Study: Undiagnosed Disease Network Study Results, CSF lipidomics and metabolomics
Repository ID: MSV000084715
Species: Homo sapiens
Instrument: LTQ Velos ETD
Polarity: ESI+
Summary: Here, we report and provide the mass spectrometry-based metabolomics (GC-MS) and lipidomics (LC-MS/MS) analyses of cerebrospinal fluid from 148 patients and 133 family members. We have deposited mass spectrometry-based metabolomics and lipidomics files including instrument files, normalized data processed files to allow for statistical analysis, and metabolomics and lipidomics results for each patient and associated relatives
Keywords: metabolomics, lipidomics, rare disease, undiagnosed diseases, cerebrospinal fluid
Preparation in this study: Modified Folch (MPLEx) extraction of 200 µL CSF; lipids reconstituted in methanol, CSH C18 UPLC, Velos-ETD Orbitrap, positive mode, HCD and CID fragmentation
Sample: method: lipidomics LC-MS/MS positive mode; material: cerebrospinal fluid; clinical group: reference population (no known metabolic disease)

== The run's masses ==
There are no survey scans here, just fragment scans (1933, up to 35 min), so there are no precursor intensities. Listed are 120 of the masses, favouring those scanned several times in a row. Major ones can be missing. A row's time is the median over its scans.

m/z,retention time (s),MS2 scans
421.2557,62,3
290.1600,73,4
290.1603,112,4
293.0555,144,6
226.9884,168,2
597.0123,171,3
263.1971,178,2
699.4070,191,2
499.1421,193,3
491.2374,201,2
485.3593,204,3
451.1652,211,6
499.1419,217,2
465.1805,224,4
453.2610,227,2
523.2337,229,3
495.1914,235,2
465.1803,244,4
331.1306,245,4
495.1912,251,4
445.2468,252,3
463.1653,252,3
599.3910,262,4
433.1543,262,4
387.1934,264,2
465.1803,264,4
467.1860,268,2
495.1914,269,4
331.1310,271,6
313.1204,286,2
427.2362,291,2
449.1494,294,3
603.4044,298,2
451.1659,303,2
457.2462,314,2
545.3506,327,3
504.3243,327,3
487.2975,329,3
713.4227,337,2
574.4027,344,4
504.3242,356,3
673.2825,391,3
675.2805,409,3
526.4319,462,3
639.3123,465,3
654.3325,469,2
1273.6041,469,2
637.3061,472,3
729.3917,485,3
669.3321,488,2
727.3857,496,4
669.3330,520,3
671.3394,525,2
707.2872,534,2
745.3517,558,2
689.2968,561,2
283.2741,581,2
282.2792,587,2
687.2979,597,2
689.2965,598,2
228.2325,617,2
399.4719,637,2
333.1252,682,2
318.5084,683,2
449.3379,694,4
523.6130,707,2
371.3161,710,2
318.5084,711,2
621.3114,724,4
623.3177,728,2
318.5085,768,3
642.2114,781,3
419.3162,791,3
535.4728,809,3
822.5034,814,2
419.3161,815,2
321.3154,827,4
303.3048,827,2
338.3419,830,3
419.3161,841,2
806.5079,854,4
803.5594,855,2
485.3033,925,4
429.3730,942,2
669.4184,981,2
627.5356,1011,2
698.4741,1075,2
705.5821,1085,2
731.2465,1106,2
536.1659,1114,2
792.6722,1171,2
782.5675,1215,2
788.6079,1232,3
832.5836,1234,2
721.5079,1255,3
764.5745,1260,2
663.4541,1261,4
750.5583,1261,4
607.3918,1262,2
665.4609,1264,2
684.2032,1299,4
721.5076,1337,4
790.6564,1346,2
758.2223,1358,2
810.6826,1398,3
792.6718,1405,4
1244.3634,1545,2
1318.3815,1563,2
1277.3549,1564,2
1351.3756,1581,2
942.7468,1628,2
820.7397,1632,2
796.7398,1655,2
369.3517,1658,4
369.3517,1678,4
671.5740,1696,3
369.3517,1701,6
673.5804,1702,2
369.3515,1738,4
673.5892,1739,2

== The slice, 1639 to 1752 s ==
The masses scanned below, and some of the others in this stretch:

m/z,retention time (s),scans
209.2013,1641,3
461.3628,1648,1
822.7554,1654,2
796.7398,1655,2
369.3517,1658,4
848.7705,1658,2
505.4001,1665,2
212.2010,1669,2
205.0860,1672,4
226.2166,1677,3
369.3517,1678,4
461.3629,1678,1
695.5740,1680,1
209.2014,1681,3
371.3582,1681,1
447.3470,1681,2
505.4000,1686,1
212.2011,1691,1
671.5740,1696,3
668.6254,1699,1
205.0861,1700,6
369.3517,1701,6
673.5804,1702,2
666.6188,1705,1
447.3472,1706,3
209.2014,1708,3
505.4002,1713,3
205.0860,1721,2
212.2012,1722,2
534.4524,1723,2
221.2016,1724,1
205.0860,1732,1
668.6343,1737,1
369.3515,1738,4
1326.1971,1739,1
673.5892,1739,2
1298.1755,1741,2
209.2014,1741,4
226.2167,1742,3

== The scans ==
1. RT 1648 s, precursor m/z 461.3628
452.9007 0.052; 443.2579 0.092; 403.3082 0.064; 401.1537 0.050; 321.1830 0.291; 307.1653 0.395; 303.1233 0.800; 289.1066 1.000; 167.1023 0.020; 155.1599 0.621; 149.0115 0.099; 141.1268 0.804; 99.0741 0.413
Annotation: The ion is C29H49O4+. A better scan would help confirm this. Some main peaks are unassigned, so the spectrum may be mixed.

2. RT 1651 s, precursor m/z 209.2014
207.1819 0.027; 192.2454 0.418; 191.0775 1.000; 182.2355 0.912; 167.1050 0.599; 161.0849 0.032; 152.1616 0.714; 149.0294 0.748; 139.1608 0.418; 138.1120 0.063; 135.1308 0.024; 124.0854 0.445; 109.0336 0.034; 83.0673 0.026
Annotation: The ion is C13H25N2+. A better scan would help confirm this. Some main peaks are unassigned, so the spectrum may be mixed.

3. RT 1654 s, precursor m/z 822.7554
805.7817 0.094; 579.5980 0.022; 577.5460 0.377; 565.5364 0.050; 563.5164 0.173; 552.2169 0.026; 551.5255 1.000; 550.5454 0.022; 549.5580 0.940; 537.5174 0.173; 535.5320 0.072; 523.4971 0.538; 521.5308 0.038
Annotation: The ion is C51H100NO6+. Class: Glycerolipids. A better scan would help confirm this.

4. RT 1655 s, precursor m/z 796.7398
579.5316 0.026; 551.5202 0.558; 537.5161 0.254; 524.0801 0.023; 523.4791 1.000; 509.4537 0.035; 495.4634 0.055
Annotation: The ion is C49H98NO6+. A better scan would help confirm this.

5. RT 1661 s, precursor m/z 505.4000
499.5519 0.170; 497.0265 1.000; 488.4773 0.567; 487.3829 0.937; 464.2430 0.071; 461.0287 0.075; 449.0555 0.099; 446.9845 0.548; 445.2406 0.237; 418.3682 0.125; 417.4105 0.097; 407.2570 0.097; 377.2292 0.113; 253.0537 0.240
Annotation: Ion formula probably C30H53N2O4+. A better scan would help confirm this.

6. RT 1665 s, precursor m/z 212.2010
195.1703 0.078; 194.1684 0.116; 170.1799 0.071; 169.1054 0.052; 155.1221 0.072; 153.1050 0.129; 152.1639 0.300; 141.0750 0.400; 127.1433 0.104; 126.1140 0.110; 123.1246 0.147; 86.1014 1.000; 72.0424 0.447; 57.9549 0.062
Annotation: Ion formula probably C13H26NO+. Some main peaks are unassigned, so the spectrum may be mixed.

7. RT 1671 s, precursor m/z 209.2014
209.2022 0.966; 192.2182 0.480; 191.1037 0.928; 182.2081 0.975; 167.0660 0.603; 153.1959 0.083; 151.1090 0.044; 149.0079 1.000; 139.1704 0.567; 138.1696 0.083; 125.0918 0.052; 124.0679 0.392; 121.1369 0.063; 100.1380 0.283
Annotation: The ion is C13H25N2+. A better scan would help confirm this.

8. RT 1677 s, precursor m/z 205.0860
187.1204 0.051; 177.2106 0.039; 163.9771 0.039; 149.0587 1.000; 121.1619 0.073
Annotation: The ion is C12H13O3+. A better scan would help confirm this.

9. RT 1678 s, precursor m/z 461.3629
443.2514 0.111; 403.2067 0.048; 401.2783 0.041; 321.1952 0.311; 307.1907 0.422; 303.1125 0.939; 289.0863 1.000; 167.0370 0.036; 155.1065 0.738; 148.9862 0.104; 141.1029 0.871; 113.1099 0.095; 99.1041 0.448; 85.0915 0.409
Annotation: Ion formula probably C29H49O4+. This ion alone may not settle the call. Some main peaks are unassigned, so the spectrum may be mixed.

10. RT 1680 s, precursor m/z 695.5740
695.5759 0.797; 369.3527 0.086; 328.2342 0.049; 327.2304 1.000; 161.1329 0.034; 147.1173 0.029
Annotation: Probably CE 20:4, C47H76O2, as [M+Na]+.
Peak formulas, by exact mass:
m/z 327.2304 C20H32NaO2+
m/z 369.3527 C27H45+
m/z 695.5759 precursor

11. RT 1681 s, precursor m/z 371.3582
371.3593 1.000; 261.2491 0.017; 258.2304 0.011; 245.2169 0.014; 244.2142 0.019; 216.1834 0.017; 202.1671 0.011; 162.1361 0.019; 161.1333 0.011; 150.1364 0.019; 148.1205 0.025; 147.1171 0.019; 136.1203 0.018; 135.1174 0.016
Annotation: By mass alone: 161.1333 C12H17+, 147.1171 C11H15+, 135.1174 C10H15+.

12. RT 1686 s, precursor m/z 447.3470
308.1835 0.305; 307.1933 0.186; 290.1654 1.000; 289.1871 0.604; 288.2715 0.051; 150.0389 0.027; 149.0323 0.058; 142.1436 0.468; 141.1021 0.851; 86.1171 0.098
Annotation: Ion formula probably C28H47O4+. A better scan would help confirm this. Some main peaks are unassigned, so the spectrum may be mixed.

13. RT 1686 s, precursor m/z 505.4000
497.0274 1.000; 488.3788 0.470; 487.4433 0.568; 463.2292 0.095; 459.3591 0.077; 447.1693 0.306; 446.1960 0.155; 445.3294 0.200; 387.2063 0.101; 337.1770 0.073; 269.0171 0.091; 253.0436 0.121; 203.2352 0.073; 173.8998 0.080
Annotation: Ion formula probably C30H53N2O4+. A better scan would help confirm this.

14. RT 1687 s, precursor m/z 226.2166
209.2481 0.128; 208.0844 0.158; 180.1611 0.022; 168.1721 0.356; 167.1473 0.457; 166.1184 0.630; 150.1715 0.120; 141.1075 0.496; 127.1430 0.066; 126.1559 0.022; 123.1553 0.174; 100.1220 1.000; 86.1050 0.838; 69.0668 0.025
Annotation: Ion formula probably C14H28NO+. A better scan would help confirm this. Some main peaks are unassigned, so the spectrum may be mixed.

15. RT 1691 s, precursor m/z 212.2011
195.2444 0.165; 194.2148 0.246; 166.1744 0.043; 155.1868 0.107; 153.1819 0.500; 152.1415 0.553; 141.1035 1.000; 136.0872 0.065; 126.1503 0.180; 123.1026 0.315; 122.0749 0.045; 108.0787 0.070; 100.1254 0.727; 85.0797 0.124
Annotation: Ion formula probably C13H26NO+. Some main peaks are unassigned, so the spectrum may be mixed.

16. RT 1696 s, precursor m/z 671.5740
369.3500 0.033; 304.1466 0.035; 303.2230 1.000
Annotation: The ion is C45H76NaO2+. A better scan would help confirm this. Some main peaks are unassigned, so the spectrum may be mixed.

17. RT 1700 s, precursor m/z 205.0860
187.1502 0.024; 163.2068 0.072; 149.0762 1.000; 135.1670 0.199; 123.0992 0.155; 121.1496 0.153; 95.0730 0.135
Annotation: The ion is C12H13O3+. A better scan would help confirm this. Some main peaks are unassigned, so the spectrum may be mixed.

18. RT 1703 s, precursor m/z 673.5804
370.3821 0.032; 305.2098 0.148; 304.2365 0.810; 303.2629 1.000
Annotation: The ion is C45H76NaO2+. What was isolated is the M+2 isotope of that ion.

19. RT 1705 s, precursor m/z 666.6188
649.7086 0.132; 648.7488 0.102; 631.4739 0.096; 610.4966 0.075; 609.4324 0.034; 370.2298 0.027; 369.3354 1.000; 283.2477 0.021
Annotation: Ion formula probably C45H80NO2+. A better scan would help confirm this.

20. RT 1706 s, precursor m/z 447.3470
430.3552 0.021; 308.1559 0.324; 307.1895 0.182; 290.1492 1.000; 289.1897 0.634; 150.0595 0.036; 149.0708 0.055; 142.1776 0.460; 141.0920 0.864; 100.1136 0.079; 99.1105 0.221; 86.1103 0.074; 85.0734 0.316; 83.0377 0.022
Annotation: Ion formula probably C28H47O4+.

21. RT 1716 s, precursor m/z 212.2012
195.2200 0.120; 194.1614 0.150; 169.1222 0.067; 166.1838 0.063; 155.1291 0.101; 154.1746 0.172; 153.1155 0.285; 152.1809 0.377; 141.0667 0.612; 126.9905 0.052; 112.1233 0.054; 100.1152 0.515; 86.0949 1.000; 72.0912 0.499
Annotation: Ion formula probably C13H26NO+.

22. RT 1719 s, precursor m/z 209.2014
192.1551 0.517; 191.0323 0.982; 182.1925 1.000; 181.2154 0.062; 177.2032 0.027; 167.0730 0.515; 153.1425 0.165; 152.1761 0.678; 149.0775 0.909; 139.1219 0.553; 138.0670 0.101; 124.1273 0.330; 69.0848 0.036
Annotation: The ion is C13H25N2+. A better scan would help confirm this.

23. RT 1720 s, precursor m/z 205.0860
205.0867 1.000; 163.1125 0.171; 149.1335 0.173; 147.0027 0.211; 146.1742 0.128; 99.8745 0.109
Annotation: Ion formula probably C12H13O3+.

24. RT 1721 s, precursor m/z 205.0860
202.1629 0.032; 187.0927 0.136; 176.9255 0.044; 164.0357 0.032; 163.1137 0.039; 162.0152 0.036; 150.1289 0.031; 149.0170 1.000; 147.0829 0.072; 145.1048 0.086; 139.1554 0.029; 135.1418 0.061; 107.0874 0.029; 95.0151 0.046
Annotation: The ion is C12H13O3+. A better scan would help confirm this. Some main peaks are unassigned, so the spectrum may be mixed.

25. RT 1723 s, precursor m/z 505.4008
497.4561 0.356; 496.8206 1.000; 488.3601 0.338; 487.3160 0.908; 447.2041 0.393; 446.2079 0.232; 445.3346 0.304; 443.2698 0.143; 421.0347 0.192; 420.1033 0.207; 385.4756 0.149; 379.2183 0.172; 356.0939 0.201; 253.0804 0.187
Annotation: Ion formula probably C30H53N2O4+. A better scan would help confirm this.

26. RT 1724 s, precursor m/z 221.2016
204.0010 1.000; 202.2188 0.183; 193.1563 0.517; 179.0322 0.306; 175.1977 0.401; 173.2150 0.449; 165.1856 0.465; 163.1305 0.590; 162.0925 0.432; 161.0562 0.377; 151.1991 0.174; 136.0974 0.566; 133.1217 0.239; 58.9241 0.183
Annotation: Unknown.

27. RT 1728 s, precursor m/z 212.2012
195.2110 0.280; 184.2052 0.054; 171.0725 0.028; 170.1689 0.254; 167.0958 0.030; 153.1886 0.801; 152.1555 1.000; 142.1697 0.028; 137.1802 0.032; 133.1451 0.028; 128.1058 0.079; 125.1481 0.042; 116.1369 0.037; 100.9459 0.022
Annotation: The ion is C13H26NO+.

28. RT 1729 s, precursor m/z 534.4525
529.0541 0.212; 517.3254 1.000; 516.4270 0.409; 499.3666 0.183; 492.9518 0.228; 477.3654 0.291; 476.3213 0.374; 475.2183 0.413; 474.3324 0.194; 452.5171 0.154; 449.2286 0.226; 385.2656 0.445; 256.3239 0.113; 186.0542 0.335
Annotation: Ion formula probably C33H60NO4+. A better scan would help confirm this.

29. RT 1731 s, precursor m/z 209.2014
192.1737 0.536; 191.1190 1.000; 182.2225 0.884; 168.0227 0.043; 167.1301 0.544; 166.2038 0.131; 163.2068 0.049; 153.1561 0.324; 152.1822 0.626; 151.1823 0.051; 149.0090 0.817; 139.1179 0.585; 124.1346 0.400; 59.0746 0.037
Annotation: The ion is C13H25N2+. A better scan would help confirm this.

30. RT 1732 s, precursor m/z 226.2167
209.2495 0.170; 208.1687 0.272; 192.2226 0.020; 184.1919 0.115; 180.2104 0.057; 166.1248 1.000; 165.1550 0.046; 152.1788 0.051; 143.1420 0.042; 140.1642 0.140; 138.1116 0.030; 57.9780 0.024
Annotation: Ion formula probably C14H28NO+. A better scan would help confirm this.

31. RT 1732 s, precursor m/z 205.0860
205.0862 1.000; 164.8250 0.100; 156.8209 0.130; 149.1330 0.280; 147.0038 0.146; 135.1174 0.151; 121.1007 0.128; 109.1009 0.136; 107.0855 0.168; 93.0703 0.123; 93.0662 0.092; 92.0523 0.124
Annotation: The ion is C12H13O3+. A better scan would help confirm this.

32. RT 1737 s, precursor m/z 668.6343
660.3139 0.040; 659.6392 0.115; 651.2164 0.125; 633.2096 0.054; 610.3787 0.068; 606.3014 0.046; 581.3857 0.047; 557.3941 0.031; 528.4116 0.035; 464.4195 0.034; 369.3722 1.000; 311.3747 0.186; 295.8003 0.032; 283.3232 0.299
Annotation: Ion formula probably C45H82NO2+.
Peak formulas, by exact mass:
m/z 369.3722 C24H49O2+

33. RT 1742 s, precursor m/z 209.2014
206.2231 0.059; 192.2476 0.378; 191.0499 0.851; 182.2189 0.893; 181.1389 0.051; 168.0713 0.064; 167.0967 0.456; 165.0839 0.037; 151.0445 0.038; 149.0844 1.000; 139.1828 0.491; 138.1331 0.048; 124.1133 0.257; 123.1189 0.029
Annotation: The ion is C13H25N2+. A better scan would help confirm this.

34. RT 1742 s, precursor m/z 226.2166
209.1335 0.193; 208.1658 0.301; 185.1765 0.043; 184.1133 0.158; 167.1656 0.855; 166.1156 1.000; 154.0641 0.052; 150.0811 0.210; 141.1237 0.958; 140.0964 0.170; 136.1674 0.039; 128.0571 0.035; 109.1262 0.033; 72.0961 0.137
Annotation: Ion formula probably C14H28NO+. A better scan would help confirm this.

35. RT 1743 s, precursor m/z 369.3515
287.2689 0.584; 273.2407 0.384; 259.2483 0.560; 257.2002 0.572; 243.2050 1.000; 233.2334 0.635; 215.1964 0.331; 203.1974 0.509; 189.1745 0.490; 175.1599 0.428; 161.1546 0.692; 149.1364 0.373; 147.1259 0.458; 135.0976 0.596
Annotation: By mass alone: 161.1546 C9H21O2+.

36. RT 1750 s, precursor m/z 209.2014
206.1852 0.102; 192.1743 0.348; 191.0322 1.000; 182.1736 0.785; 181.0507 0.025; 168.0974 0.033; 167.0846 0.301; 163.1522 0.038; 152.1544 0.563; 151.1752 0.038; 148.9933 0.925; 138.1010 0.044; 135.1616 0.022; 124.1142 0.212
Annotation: Ion formula probably C13H25N2+.

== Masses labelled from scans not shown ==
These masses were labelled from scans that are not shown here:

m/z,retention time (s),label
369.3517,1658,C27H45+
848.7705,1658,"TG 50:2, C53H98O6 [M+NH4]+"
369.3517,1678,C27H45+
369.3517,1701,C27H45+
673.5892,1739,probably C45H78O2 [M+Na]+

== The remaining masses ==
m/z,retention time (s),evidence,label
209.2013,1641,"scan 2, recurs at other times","probably C13H25N2+ (the spectrum may be mixed) (perhaps background, or a peak's tail)"
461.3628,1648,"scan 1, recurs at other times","probably C29H49O4+ (the spectrum may be mixed) (perhaps background, or a peak's tail)"
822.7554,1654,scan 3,probably C51H100NO6+
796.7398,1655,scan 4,probably C49H98NO6+
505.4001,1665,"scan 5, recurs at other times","tentatively C30H53N2O4+ (perhaps background, or a peak's tail)"
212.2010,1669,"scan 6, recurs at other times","tentatively C13H26NO+ (the spectrum may be mixed) (perhaps background, or a peak's tail)"
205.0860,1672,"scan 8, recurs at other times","probably C12H13O3+ (perhaps background, or a peak's tail)"
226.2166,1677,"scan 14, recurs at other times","tentatively C14H28NO+ (the spectrum may be mixed) (perhaps background, or a peak's tail)"
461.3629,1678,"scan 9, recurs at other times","tentatively C29H49O4+ (the spectrum may be mixed) (perhaps background, or a peak's tail)"
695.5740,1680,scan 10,"likely CE 20:4, C47H76O2 [M+Na]+"
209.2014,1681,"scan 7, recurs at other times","probably C13H25N2+ (perhaps background, or a peak's tail)"
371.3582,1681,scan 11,unassigned
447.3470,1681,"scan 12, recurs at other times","tentatively C28H47O4+ (the spectrum may be mixed) (perhaps background, or a peak's tail)"
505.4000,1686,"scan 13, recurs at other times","tentatively C30H53N2O4+ (perhaps background, or a peak's tail)"
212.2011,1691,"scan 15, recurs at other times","tentatively C13H26NO+ (the spectrum may be mixed) (perhaps background, or a peak's tail)"
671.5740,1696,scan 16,probably C45H76NaO2+ (the spectrum may be mixed)
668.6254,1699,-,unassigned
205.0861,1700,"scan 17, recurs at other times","probably C12H13O3+ (the spectrum may be mixed) (perhaps background, or a peak's tail)"
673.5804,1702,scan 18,perhaps an isotope peak of C45H76NaO2+
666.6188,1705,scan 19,tentatively C45H80NO2+
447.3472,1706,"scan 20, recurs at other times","tentatively C28H47O4+ (perhaps background, or a peak's tail)"
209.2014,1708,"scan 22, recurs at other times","probably C13H25N2+ (perhaps background, or a peak's tail)"
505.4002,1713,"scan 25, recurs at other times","tentatively C30H53N2O4+ (perhaps background, or a peak's tail)"
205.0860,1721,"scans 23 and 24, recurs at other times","tentatively C12H13O3+ (perhaps background, or a peak's tail)"
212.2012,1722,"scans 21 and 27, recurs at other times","tentatively C13H26NO+ (perhaps background, or a peak's tail)"
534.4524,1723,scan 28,tentatively C33H60NO4+
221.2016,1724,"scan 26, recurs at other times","unassigned (perhaps background, or a peak's tail)"
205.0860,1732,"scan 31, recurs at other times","probably C12H13O3+ (perhaps background, or a peak's tail)"
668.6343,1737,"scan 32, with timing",probably [M+NH4]+ of the molecule that gives 673.5892 (C45H78O2)
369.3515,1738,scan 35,unassigned
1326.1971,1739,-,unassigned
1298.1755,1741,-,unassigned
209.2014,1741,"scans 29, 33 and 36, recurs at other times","probably C13H25N2+ (perhaps background, or a peak's tail)"
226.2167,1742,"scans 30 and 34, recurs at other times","tentatively C14H28NO+ (perhaps background, or a peak's tail)"

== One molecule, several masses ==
- At 1739 s, 2 masses probably come from one molecule, C45H78O2: 673.5892 [M+Na]+ and 668.6343 [M+NH4]+.